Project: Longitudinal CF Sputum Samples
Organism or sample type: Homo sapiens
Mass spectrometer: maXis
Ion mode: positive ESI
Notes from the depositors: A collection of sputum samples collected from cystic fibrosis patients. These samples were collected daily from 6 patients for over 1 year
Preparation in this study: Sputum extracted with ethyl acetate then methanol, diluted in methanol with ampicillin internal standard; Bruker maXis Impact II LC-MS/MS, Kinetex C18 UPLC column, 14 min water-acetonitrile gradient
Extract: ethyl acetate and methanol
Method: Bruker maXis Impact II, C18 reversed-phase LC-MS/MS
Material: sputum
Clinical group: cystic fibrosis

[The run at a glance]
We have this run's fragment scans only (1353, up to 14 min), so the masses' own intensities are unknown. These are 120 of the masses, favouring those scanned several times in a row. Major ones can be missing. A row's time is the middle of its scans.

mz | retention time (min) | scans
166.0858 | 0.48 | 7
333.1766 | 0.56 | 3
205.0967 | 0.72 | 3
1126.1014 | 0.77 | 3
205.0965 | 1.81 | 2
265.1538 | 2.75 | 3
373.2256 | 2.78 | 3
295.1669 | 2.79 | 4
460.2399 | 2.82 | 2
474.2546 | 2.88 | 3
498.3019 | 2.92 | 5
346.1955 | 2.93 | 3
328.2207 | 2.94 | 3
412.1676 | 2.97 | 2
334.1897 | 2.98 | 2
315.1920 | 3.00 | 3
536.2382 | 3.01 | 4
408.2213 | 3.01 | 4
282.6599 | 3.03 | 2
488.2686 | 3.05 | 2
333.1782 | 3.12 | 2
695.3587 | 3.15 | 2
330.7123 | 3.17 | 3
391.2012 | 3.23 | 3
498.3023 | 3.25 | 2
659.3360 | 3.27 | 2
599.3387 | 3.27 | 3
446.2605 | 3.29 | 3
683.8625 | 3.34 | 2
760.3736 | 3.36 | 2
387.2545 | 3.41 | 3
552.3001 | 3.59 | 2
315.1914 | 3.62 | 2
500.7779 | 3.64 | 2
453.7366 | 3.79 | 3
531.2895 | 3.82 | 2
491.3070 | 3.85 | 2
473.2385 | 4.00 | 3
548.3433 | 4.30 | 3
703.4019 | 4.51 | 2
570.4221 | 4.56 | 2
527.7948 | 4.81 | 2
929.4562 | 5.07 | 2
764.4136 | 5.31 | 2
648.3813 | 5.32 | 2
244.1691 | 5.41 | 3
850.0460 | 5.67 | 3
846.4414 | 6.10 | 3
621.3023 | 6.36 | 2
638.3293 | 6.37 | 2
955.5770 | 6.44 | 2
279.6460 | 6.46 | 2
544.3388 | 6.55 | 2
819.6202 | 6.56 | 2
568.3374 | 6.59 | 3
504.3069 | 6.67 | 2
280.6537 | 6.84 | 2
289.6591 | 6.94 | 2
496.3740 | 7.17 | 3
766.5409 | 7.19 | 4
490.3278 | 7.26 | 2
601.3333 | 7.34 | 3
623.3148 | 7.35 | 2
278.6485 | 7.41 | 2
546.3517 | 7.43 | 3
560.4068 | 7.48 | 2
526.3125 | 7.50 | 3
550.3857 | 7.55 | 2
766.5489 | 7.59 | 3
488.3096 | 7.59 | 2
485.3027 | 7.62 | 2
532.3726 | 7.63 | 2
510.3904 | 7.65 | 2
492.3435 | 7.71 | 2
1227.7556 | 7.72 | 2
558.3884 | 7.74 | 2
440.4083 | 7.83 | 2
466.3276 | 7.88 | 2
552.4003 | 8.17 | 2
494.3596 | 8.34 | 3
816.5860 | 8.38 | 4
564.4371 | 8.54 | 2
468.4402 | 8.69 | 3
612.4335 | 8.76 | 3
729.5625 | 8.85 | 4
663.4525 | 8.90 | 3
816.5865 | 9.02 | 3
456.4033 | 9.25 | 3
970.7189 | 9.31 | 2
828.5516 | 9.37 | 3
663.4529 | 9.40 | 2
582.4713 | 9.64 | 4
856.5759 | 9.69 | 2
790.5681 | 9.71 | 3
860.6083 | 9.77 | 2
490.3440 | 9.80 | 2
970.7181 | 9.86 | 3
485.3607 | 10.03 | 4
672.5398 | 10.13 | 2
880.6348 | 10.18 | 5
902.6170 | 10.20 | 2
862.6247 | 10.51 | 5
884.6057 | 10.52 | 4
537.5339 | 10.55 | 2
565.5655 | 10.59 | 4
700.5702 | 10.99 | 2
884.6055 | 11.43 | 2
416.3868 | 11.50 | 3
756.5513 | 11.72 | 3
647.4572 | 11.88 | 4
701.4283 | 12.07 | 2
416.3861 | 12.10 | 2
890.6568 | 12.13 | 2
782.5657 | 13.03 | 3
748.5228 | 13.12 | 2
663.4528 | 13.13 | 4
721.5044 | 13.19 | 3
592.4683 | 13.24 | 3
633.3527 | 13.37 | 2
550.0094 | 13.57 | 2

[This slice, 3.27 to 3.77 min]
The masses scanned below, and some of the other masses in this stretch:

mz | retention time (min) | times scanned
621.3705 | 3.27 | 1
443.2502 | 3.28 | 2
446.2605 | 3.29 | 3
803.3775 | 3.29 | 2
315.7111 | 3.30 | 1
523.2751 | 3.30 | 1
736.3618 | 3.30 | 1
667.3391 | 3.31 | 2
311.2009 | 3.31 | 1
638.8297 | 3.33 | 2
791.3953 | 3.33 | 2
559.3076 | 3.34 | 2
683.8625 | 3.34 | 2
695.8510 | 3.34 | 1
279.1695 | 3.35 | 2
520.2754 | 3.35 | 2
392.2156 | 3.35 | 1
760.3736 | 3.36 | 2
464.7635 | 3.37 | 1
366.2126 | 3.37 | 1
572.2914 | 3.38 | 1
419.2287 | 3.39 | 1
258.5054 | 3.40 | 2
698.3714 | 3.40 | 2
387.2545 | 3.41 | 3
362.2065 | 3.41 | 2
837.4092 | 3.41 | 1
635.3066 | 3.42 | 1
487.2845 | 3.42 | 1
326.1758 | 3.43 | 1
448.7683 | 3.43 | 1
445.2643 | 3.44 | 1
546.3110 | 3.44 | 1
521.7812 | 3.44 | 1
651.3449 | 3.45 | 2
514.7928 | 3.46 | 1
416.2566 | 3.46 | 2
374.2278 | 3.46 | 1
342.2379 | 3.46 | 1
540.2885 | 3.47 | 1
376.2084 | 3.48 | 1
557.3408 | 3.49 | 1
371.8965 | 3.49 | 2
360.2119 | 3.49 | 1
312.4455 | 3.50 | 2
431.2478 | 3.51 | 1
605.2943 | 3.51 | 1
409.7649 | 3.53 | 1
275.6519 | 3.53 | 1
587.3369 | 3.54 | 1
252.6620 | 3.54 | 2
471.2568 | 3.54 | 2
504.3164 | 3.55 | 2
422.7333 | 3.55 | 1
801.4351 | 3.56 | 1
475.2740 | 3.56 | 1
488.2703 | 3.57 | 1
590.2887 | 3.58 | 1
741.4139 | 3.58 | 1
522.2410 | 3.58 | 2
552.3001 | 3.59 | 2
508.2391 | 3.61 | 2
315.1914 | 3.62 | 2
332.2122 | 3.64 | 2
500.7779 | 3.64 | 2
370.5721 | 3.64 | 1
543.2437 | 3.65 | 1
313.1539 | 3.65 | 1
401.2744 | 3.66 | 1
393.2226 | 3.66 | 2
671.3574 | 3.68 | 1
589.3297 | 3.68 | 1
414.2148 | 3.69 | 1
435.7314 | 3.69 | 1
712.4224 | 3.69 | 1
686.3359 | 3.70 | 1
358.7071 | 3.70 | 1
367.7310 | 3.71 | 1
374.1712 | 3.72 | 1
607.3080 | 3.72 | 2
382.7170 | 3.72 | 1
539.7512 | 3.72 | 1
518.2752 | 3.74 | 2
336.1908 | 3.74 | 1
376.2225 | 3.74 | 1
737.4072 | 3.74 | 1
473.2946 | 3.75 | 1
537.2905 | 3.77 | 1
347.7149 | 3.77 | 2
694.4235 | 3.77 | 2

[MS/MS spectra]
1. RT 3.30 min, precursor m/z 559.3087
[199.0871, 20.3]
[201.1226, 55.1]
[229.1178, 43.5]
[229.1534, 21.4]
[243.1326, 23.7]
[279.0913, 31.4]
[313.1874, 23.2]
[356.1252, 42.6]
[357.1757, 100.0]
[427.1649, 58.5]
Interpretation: Ion formula probably C24H43N6O9+. This scan alone may not settle the call. Estimated probability 0.72.
Assigned peaks: m/z 357.1757 C15H25N4O6+; m/z 243.1326 C11H19N2O4+; m/z 229.1534 C11H21N2O3+; m/z 201.1226 C9H17N2O3+; m/z 199.0871 C12H11N2O+

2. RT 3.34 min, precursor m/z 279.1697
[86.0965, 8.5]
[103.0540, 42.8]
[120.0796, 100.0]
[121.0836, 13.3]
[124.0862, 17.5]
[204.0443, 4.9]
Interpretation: Likely formula C15H22N2O3 ([M+H]+, ion C15H23N2O3+). Estimated probability 0.82. Class: Carboxylic acids and derivatives. This scan alone may not settle the call.
Assigned peaks: m/z 120.0796 C8H10N+ (loss of C7H13NO3); m/z 103.0540 C8H7+ (loss of C7H16N2O3); m/z 86.0965 C5H12N+ (loss of C10H11NO3)
Possible structures for C15H22N2O3 [M+H]+ (probability): H-Phe-Leu-OH, CC(C)CC(NC(=O)C(N)Cc1ccccc1)C(=O)O 13%; Phenylalanylisoleucine, CCC(C)C(NC(=O)C(N)Cc1ccccc1)C(=O)O 4%; none of these 83%

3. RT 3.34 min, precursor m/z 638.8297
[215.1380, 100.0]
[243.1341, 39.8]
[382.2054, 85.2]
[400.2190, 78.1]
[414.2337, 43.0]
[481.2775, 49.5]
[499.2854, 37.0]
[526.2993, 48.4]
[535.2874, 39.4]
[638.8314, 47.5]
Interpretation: No confident formula. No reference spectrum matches.

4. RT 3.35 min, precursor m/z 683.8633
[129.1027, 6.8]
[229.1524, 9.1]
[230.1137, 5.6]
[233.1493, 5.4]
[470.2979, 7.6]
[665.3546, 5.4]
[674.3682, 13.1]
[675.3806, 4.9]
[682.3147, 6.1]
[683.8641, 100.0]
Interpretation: By mass alone: 129.1027 C6H13N2O+. No confident formula. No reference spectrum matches.

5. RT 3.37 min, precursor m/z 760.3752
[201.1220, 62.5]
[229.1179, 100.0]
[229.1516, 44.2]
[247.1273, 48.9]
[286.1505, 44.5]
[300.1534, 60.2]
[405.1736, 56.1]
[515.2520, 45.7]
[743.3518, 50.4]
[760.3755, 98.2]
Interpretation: Mass differences fit NH3 to 743.3518. No confident formula. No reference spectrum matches.

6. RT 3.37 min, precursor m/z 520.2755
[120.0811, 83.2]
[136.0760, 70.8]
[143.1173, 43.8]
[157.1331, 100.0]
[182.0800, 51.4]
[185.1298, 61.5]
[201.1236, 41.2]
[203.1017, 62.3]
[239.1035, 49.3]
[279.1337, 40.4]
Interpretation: Ion formula probably C25H38N5O7+. This scan alone may not settle the call. Estimated probability 0.70.
Assigned peaks: m/z 279.1337 C14H19N2O4+; m/z 239.1035 C14H13N3O+•; m/z 203.1017 C8H15N2O4+; m/z 201.1236 C9H17N2O3+; m/z 182.0800 C9H12NO3+; m/z 157.1331 C8H17N2O+; m/z 143.1173 C7H15N2O+; m/z 136.0760 C8H10NO+; m/z 120.0811 C8H10N+

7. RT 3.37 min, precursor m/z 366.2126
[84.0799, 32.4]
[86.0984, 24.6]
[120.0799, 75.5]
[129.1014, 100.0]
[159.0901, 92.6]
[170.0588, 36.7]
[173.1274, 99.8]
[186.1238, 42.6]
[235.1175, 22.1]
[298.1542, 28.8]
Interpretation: By mass alone: 120.0799 C8H10N+, 84.0799 C5H10N+. Often a marker: 120.0799 (phenylalanine immonium), 84.0799 (lysine or pipecolate immonium); isomers are possible. No confident formula. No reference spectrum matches.

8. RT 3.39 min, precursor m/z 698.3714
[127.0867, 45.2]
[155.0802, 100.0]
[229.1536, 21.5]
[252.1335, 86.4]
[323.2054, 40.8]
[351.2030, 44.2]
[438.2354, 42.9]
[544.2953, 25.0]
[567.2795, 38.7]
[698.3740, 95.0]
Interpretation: Likely formula C31H51N7O11 ([M+H]+, ion C31H52N7O11+). Estimated probability 0.73.
Assigned peaks: m/z 698.3740 C31H52N7O11+ precursor; m/z 351.2030 C17H27N4O4+; m/z 252.1335 C12H18N3O3+; m/z 229.1536 C11H21N2O3+; m/z 155.0802 C7H11N2O2+; m/z 127.0867 C6H11N2O+

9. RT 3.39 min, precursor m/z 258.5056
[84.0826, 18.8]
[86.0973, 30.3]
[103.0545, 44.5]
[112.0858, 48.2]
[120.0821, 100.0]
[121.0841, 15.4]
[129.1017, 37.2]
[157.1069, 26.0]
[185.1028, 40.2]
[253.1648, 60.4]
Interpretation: No confident formula. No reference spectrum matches.

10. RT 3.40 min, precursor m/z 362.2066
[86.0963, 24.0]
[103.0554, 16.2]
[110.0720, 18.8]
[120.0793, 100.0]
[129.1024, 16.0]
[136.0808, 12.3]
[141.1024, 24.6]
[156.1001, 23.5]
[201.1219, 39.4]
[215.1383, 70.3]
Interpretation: Likely formula C19H27N3O4 ([M+H]+, ion C19H28N3O4+). Estimated probability 0.80. Class: Carboxylic acids and derivatives.
Assigned peaks: m/z 215.1383 C10H19N2O3+ (loss of C9H9NO); m/z 201.1219 C9H17N2O3+ (loss of C10H11NO); m/z 141.1024 C7H13N2O+; m/z 129.1024 C6H13N2O+; m/z 86.0963 C5H12N+
Possible structures (probability): Phe-Pro-Val, CC(C)C(NC(=O)C1CCCN1C(=O)C(N)Cc1ccccc1)C(=O)O as [M+H]+ 14%; Phe-Ile-Thr, CCC(C)C(NC(=O)C(N)Cc1ccccc1)C(=O)NC(C(=O)O)C(C)O as [M+H-H2O]+ 4%; none of these 82%

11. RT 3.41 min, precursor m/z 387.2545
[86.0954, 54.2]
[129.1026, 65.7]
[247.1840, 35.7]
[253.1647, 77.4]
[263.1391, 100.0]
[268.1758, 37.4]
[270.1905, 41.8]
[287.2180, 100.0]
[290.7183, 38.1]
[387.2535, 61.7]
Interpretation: By mass alone: 129.1026 C6H13N2O+, 86.0954 C5H12N+. Often a marker: 86.0954 (leucine or isoleucine immonium); isomers are possible. No confident formula. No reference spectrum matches.

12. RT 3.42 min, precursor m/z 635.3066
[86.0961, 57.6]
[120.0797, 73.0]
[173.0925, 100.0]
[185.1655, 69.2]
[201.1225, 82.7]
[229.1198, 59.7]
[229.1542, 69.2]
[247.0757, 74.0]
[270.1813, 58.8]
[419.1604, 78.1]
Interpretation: By mass alone: 120.0797 C8H10N+, 86.0961 C5H12N+. Often a marker: 120.0797 (phenylalanine immonium), 86.0961 (leucine or isoleucine immonium); isomers are possible. No confident formula. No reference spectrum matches.

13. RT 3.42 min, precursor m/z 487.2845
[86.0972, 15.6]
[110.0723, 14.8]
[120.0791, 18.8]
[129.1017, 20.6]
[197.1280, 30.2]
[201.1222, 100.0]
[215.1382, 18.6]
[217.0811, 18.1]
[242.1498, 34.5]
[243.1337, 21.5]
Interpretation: No confident formula. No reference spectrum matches.

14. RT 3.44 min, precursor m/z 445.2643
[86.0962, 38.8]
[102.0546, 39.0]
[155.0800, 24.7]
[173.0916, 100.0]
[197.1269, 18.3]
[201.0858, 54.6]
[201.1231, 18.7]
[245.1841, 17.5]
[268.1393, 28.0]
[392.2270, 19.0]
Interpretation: Likely formula C20H36N4O7 ([M+H]+, ion C20H37N4O7+). Estimated probability 0.88.
Assigned peaks: m/z 268.1393 C10H22NO7+ (loss of C10H15N3); m/z 245.1841 C12H25N2O3+; m/z 201.1231 C9H17N2O3+; m/z 201.0858 C8H13N2O4+; m/z 197.1269 C10H17N2O2+; m/z 173.0916 C7H13N2O3+; m/z 102.0546 C4H8NO2+; m/z 86.0962 C5H12N+

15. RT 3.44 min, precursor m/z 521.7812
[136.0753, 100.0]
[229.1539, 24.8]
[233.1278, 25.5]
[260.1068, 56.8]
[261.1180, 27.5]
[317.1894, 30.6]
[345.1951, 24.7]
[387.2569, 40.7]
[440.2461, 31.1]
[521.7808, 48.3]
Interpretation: No confident formula. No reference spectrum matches.

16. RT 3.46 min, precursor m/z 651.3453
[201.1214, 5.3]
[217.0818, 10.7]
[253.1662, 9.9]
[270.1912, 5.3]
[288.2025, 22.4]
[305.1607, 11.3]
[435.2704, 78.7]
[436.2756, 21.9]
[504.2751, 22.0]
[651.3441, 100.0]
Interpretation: Likely formula C29H46N8O9 ([M+H]+, ion C29H47N8O9+). Estimated probability 0.82.
Assigned peaks: m/z 651.3441 C29H47N8O9+ precursor; m/z 504.2751 C20H38N7O8+ (loss of C9H9NO); m/z 305.1607 C15H21N4O3+; m/z 288.2025 C12H26N5O3+; m/z 270.1912 C12H24N5O2+; m/z 253.1662 C12H21N4O2+

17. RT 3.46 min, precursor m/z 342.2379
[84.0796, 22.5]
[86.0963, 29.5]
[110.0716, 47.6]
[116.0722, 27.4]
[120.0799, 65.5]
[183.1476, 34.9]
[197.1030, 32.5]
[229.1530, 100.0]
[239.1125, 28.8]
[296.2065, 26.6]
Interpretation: Likely formula C17H31N3O4 ([M+H]+, ion C17H32N3O4+).

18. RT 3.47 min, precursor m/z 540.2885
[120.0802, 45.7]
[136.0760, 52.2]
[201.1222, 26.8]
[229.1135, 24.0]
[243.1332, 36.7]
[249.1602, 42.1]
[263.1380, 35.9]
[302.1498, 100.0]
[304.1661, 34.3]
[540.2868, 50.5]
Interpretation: By mass alone: 136.0760 C8H10NO+, 120.0802 C8H10N+. Often a marker: 136.0760 (tyrosine immonium), 120.0802 (phenylalanine immonium); isomers are possible. No confident formula. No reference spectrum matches.

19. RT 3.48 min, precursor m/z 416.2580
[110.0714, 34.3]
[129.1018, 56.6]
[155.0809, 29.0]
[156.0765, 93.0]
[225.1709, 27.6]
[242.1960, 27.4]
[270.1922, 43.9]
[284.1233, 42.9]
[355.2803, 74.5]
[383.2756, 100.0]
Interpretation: No confident formula. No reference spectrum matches.

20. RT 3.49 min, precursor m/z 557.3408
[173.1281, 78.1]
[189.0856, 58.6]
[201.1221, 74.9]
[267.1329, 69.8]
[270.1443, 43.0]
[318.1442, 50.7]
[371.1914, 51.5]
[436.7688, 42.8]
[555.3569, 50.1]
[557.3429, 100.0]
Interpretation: By mass alone: 173.1281 C8H17N2O2+. No confident formula. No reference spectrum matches.

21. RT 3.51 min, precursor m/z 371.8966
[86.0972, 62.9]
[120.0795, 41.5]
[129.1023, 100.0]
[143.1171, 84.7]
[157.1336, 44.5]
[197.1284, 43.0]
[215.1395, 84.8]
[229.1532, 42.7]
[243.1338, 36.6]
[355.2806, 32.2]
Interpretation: By mass alone: 157.1336 C8H17N2O+, 129.1023 C6H13N2O+. No confident formula. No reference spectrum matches.

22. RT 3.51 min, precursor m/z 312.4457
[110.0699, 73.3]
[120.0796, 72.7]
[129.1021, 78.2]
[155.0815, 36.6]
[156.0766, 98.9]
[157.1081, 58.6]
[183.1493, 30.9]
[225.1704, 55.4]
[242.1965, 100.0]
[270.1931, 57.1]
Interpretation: No confident formula. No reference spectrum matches.

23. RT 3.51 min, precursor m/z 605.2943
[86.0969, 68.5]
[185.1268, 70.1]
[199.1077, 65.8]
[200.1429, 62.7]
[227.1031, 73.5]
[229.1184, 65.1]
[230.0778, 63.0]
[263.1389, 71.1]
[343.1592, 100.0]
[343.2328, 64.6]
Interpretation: By mass alone: 86.0969 C5H12N+. Often a marker: 86.0969 (leucine or isoleucine immonium); isomers are possible. No confident formula. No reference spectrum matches.

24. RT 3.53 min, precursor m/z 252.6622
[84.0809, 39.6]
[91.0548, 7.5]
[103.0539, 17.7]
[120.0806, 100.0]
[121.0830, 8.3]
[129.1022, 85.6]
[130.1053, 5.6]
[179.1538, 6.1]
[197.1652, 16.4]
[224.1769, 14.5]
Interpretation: No confident formula. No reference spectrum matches.

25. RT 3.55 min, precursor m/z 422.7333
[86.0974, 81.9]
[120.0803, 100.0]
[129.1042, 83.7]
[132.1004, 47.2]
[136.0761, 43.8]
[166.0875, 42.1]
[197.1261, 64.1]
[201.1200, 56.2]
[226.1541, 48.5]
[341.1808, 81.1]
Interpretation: By mass alone: 136.0761 C8H10NO+, 120.0803 C8H10N+. Often a marker: 136.0761 (tyrosine immonium), 120.0803 (phenylalanine immonium); isomers are possible. No confident formula. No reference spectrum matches.

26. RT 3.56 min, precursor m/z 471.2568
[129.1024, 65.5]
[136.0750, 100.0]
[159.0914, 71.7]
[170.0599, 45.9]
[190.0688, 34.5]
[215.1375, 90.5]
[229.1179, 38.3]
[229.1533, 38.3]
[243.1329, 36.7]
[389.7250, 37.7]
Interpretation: By mass alone: 159.0914 C10H11N2+, 129.1024 C6H13N2O+. Often a marker: 159.0914 (tryptophan immonium); isomers are possible. No confident formula. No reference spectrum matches.

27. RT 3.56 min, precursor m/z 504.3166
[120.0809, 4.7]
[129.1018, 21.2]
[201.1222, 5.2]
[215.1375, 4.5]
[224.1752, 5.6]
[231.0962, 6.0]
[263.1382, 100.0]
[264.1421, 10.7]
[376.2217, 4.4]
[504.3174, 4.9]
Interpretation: No confident formula. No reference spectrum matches.

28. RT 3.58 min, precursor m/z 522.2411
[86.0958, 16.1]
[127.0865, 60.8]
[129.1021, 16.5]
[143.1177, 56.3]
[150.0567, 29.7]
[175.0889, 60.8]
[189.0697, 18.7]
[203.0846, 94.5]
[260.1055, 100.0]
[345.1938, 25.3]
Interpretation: Ion formula probably C21H40N5O6S2+. Estimated probability 0.69.
Assigned peaks: m/z 345.1938 C15H29N4O3S+ (loss of C6H11NO3S); m/z 175.0889 C7H15N2OS+; m/z 143.1177 C7H15N2O+; m/z 129.1021 C6H13N2O+; m/z 127.0865 C6H11N2O+; m/z 86.0958 C5H12N+

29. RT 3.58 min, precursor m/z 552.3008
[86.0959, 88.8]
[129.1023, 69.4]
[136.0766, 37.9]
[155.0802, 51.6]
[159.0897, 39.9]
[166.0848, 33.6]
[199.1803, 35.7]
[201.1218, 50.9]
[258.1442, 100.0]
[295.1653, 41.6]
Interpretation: Ion formula probably C26H42N5O8+. Estimated probability 0.57.
Assigned peaks: m/z 295.1653 C15H23N2O4+; m/z 258.1442 C11H20N3O4+; m/z 199.1803 C11H23N2O+; m/z 166.0848 C7H10N4O+•; m/z 129.1023 C6H13N2O+; m/z 86.0959 C5H12N+

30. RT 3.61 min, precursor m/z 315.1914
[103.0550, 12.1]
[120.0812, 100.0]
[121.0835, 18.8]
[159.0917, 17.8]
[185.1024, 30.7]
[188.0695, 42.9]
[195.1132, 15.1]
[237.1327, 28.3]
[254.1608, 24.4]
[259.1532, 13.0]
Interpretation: By mass alone: 120.0812 C8H10N+. Often a marker: 120.0812 (phenylalanine immonium); isomers are possible. No confident formula. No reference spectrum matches.

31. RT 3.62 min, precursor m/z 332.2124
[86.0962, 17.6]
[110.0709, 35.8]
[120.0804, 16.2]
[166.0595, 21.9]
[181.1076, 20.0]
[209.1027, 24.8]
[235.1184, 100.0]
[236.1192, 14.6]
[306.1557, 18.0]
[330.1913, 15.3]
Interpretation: By mass alone: 120.0804 C8H10N+, 110.0709 C5H8N3+, 86.0962 C5H12N+. Often a marker: 120.0804 (phenylalanine immonium), 110.0709 (histidine immonium), 86.0962 (leucine or isoleucine immonium); isomers are possible. No confident formula. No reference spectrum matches.

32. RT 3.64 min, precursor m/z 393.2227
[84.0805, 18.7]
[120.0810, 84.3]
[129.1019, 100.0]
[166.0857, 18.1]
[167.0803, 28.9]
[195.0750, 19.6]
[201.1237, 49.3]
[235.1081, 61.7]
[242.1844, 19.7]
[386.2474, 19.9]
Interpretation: By mass alone: 120.0810 C8H10N+, 84.0805 C5H10N+. Often a marker: 120.0810 (phenylalanine immonium), 84.0805 (lysine or pipecolate immonium); isomers are possible. No confident formula. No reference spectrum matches.

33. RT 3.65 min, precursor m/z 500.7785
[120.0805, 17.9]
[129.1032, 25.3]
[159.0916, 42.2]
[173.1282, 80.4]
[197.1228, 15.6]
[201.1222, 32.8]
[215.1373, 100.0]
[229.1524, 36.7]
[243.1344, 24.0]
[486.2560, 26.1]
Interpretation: By mass alone: 173.1282 C8H17N2O2+, 159.0916 C10H11N2+, 120.0805 C8H10N+. Often a marker: 159.0916 (tryptophan immonium), 120.0805 (phenylalanine immonium); isomers are possible. No confident formula. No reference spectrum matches.

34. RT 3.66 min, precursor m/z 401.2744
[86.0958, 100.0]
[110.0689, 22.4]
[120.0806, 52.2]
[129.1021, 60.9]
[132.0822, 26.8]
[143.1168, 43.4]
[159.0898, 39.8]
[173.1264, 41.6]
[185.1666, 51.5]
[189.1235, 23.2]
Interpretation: Ion formula probably C19H37N4O5+. Estimated probability 0.59.
Assigned peaks: m/z 189.1235 C8H17N2O3+; m/z 143.1168 C7H15N2O+; m/z 129.1021 C6H13N2O+; m/z 120.0806 C8H10N+; m/z 86.0958 C5H12N+

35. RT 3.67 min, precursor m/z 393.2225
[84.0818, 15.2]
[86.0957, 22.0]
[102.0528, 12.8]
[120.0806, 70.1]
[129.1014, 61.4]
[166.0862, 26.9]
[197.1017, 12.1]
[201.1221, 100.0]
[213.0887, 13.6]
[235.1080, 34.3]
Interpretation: By mass alone: 120.0806 C8H10N+, 86.0957 C5H12N+. Often a marker: 120.0806 (phenylalanine immonium), 86.0957 (leucine or isoleucine immonium); isomers are possible. No confident formula. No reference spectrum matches.

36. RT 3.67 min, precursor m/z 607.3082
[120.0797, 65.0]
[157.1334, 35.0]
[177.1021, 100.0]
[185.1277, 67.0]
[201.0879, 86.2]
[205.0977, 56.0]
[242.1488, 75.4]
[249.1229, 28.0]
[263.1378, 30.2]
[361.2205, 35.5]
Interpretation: Likely formula C28H42N6O9 ([M+H]+, ion C28H43N6O9+). Estimated probability 0.75.
Assigned peaks: m/z 263.1378 C14H19N2O3+; m/z 249.1229 C13H17N2O3+; m/z 242.1488 C11H20N3O3+; m/z 205.0977 C11H13N2O2+; m/z 201.0879 C9H9N6+; m/z 185.1277 C9H17N2O2+; m/z 177.1021 C10H13N2O+; m/z 157.1334 C8H17N2O+; m/z 120.0797 C8H10N+

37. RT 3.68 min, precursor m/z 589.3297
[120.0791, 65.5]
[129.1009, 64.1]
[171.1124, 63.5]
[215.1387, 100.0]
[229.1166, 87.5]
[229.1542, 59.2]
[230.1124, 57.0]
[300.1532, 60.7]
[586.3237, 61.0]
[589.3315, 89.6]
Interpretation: No confident formula. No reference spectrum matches.

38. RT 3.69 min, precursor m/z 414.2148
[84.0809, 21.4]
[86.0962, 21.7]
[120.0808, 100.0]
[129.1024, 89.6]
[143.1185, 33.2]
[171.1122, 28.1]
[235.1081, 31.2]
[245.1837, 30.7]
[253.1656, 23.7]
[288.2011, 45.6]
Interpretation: By mass alone: 129.1024 C6H13N2O+, 120.0808 C8H10N+, 86.0962 C5H12N+, 84.0809 C5H10N+. Often a marker: 120.0808 (phenylalanine immonium), 86.0962 (leucine or isoleucine immonium), 84.0809 (lysine or pipecolate immonium); isomers are possible. No confident formula. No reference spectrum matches.

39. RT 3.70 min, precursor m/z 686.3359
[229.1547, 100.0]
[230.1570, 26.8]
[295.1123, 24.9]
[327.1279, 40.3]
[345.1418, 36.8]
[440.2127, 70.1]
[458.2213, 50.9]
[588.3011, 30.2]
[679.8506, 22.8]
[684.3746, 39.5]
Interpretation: No confident formula. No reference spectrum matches.

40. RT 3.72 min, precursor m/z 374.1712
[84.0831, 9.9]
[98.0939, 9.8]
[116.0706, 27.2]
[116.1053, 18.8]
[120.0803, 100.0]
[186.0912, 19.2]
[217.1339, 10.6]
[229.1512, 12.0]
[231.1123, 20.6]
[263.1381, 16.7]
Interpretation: Ion formula probably C19H24N3O5+. Estimated probability 0.65.
Assigned peaks: m/z 263.1381 C14H19N2O3+ (loss of C5H5NO2); m/z 231.1123 C13H15N2O2+ (loss of C6H9NO3); m/z 217.1339 C13H17N2O+ (loss of C6H7NO4); m/z 186.0912 C12H12NO+ (loss of C7H12N2O4); m/z 120.0803 C8H10N+; m/z 116.0706 C5H10NO2+
Possible structures for C19H23N3O5 [M+H]+ (probability): O=C1CCC(C(=O)NC(Cc2ccccc2)C(=O)N2CCCC2C(=O)O)N1 38%; none of these 62%

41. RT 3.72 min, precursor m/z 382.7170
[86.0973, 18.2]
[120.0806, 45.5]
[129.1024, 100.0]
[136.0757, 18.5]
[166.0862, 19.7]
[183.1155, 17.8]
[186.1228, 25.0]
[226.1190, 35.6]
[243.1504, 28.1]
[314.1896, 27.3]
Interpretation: By mass alone: 136.0757 C8H10NO+, 129.1024 C6H13N2O+, 120.0806 C8H10N+. Often a marker: 136.0757 (tyrosine immonium), 120.0806 (phenylalanine immonium); isomers are possible. No confident formula. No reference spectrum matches.

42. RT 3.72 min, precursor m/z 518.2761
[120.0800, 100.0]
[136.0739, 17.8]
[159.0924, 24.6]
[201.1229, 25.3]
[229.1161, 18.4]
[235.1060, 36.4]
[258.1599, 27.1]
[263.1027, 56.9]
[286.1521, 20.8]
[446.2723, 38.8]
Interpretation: By mass alone: 120.0800 C8H10N+. Often a marker: 120.0800 (phenylalanine immonium); isomers are possible. No confident formula. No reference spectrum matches.

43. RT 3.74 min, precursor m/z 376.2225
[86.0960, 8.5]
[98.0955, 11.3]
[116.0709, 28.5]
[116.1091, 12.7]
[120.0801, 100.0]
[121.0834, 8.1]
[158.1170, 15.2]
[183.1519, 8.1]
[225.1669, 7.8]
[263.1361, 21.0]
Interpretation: Likely formula C20H29N3O4 ([M+H]+, ion C20H30N3O4+). Estimated probability 0.74.
Assigned peaks: m/z 158.1170 C8H16NO2+; m/z 120.0801 C8H10N+; m/z 116.0709 C5H10NO2+; m/z 98.0955 C6H12N+; m/z 86.0960 C5H12N+
Possible structures for C20H29N3O4 [M+H]+ (probability): Leu-Phe-Pro, CC(C)CC(N)C(=O)NC(Cc1ccccc1)C(=O)N1CCCC1C(=O)O 19%; Ile-Phe-Pro, CCC(C)C(N)C(=O)NC(Cc1ccccc1)C(=O)N1CCCC1C(=O)O 15%; Phe-Ile-Pro, CCC(C)C(NC(=O)C(N)Cc1ccccc1)C(=O)N1CCCC1C(=O)O 12%; Phe-Pro-Ile, CCC(C)C(NC(=O)C1CCCN1C(=O)C(N)Cc1ccccc1)C(=O)O 7%; Phe-Leu-Pro, CC(C)CC(NC(=O)C(N)Cc1ccccc1)C(=O)N1CCCC1C(=O)O 5%; none of these 42%

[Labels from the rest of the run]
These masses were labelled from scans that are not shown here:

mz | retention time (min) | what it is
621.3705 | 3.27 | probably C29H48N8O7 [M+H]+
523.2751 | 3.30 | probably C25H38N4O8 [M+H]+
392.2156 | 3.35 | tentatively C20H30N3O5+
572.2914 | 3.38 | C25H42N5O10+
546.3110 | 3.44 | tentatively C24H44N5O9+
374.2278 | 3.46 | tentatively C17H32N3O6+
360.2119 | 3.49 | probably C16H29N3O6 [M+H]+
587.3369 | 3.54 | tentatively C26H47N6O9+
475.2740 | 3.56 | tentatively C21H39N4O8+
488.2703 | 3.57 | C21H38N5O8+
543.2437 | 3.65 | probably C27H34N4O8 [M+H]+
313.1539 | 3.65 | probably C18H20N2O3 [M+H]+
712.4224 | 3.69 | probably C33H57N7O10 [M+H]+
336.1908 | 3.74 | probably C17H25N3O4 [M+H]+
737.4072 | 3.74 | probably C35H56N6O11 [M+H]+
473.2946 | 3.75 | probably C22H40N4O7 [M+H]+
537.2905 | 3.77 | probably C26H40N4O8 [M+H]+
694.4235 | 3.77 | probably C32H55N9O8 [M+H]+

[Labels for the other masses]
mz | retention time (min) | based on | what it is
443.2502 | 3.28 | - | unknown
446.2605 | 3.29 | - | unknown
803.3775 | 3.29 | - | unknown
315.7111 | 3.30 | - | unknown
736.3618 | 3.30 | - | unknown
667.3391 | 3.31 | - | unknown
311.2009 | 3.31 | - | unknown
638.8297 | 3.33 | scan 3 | unknown
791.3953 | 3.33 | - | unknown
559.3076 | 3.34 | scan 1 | tentatively C24H43N6O9+
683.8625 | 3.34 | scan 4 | unknown
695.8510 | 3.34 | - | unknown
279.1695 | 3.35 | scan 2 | probably C15H22N2O3 [M+H]+
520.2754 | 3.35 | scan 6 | tentatively C25H38N5O7+
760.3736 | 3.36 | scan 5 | unknown
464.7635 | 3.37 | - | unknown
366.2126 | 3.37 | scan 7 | unknown
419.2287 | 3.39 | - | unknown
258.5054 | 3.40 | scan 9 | unknown
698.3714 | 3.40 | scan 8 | probably C31H51N7O11 [M+H]+
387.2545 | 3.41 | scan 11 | unknown
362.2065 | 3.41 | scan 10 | probably C19H27N3O4 [M+H]+
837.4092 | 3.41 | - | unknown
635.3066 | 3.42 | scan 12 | unknown
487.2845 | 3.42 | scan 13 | unknown
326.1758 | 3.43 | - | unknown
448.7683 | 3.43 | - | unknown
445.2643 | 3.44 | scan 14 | probably C20H36N4O7 [M+H]+
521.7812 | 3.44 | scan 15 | unknown
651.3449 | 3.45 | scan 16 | probably C29H46N8O9 [M+H]+
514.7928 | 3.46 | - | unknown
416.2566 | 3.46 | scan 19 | unknown
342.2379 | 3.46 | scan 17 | probably C17H31N3O4 [M+H]+
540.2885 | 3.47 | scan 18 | unknown
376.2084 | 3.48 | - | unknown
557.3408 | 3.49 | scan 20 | unknown
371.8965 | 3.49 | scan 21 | unknown
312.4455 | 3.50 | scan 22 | unknown
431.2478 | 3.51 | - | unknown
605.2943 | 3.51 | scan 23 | unknown
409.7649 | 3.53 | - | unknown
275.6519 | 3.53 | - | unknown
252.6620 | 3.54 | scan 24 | unknown
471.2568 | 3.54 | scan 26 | unknown
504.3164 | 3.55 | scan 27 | unknown
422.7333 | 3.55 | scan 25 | unknown
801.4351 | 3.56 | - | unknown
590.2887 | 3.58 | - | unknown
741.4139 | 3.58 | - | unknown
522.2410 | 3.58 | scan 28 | tentatively C21H40N5O6S2+
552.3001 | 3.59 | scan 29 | tentatively C26H42N5O8+
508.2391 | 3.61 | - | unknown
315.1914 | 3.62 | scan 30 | unknown
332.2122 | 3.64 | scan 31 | unknown
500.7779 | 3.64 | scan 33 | unknown
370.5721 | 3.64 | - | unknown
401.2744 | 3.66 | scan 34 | tentatively C19H37N4O5+
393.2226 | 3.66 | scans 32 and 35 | unknown
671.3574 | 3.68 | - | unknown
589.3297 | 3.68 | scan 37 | unknown
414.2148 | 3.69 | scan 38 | unknown
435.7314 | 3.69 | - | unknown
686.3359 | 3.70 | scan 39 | unknown
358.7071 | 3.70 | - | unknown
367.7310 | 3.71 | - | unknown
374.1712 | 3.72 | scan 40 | tentatively C19H24N3O5+
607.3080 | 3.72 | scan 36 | probably C28H42N6O9 [M+H]+
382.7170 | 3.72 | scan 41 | unknown
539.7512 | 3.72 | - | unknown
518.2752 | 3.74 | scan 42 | unknown
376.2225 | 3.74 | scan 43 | probably C20H29N3O4 [M+H]+
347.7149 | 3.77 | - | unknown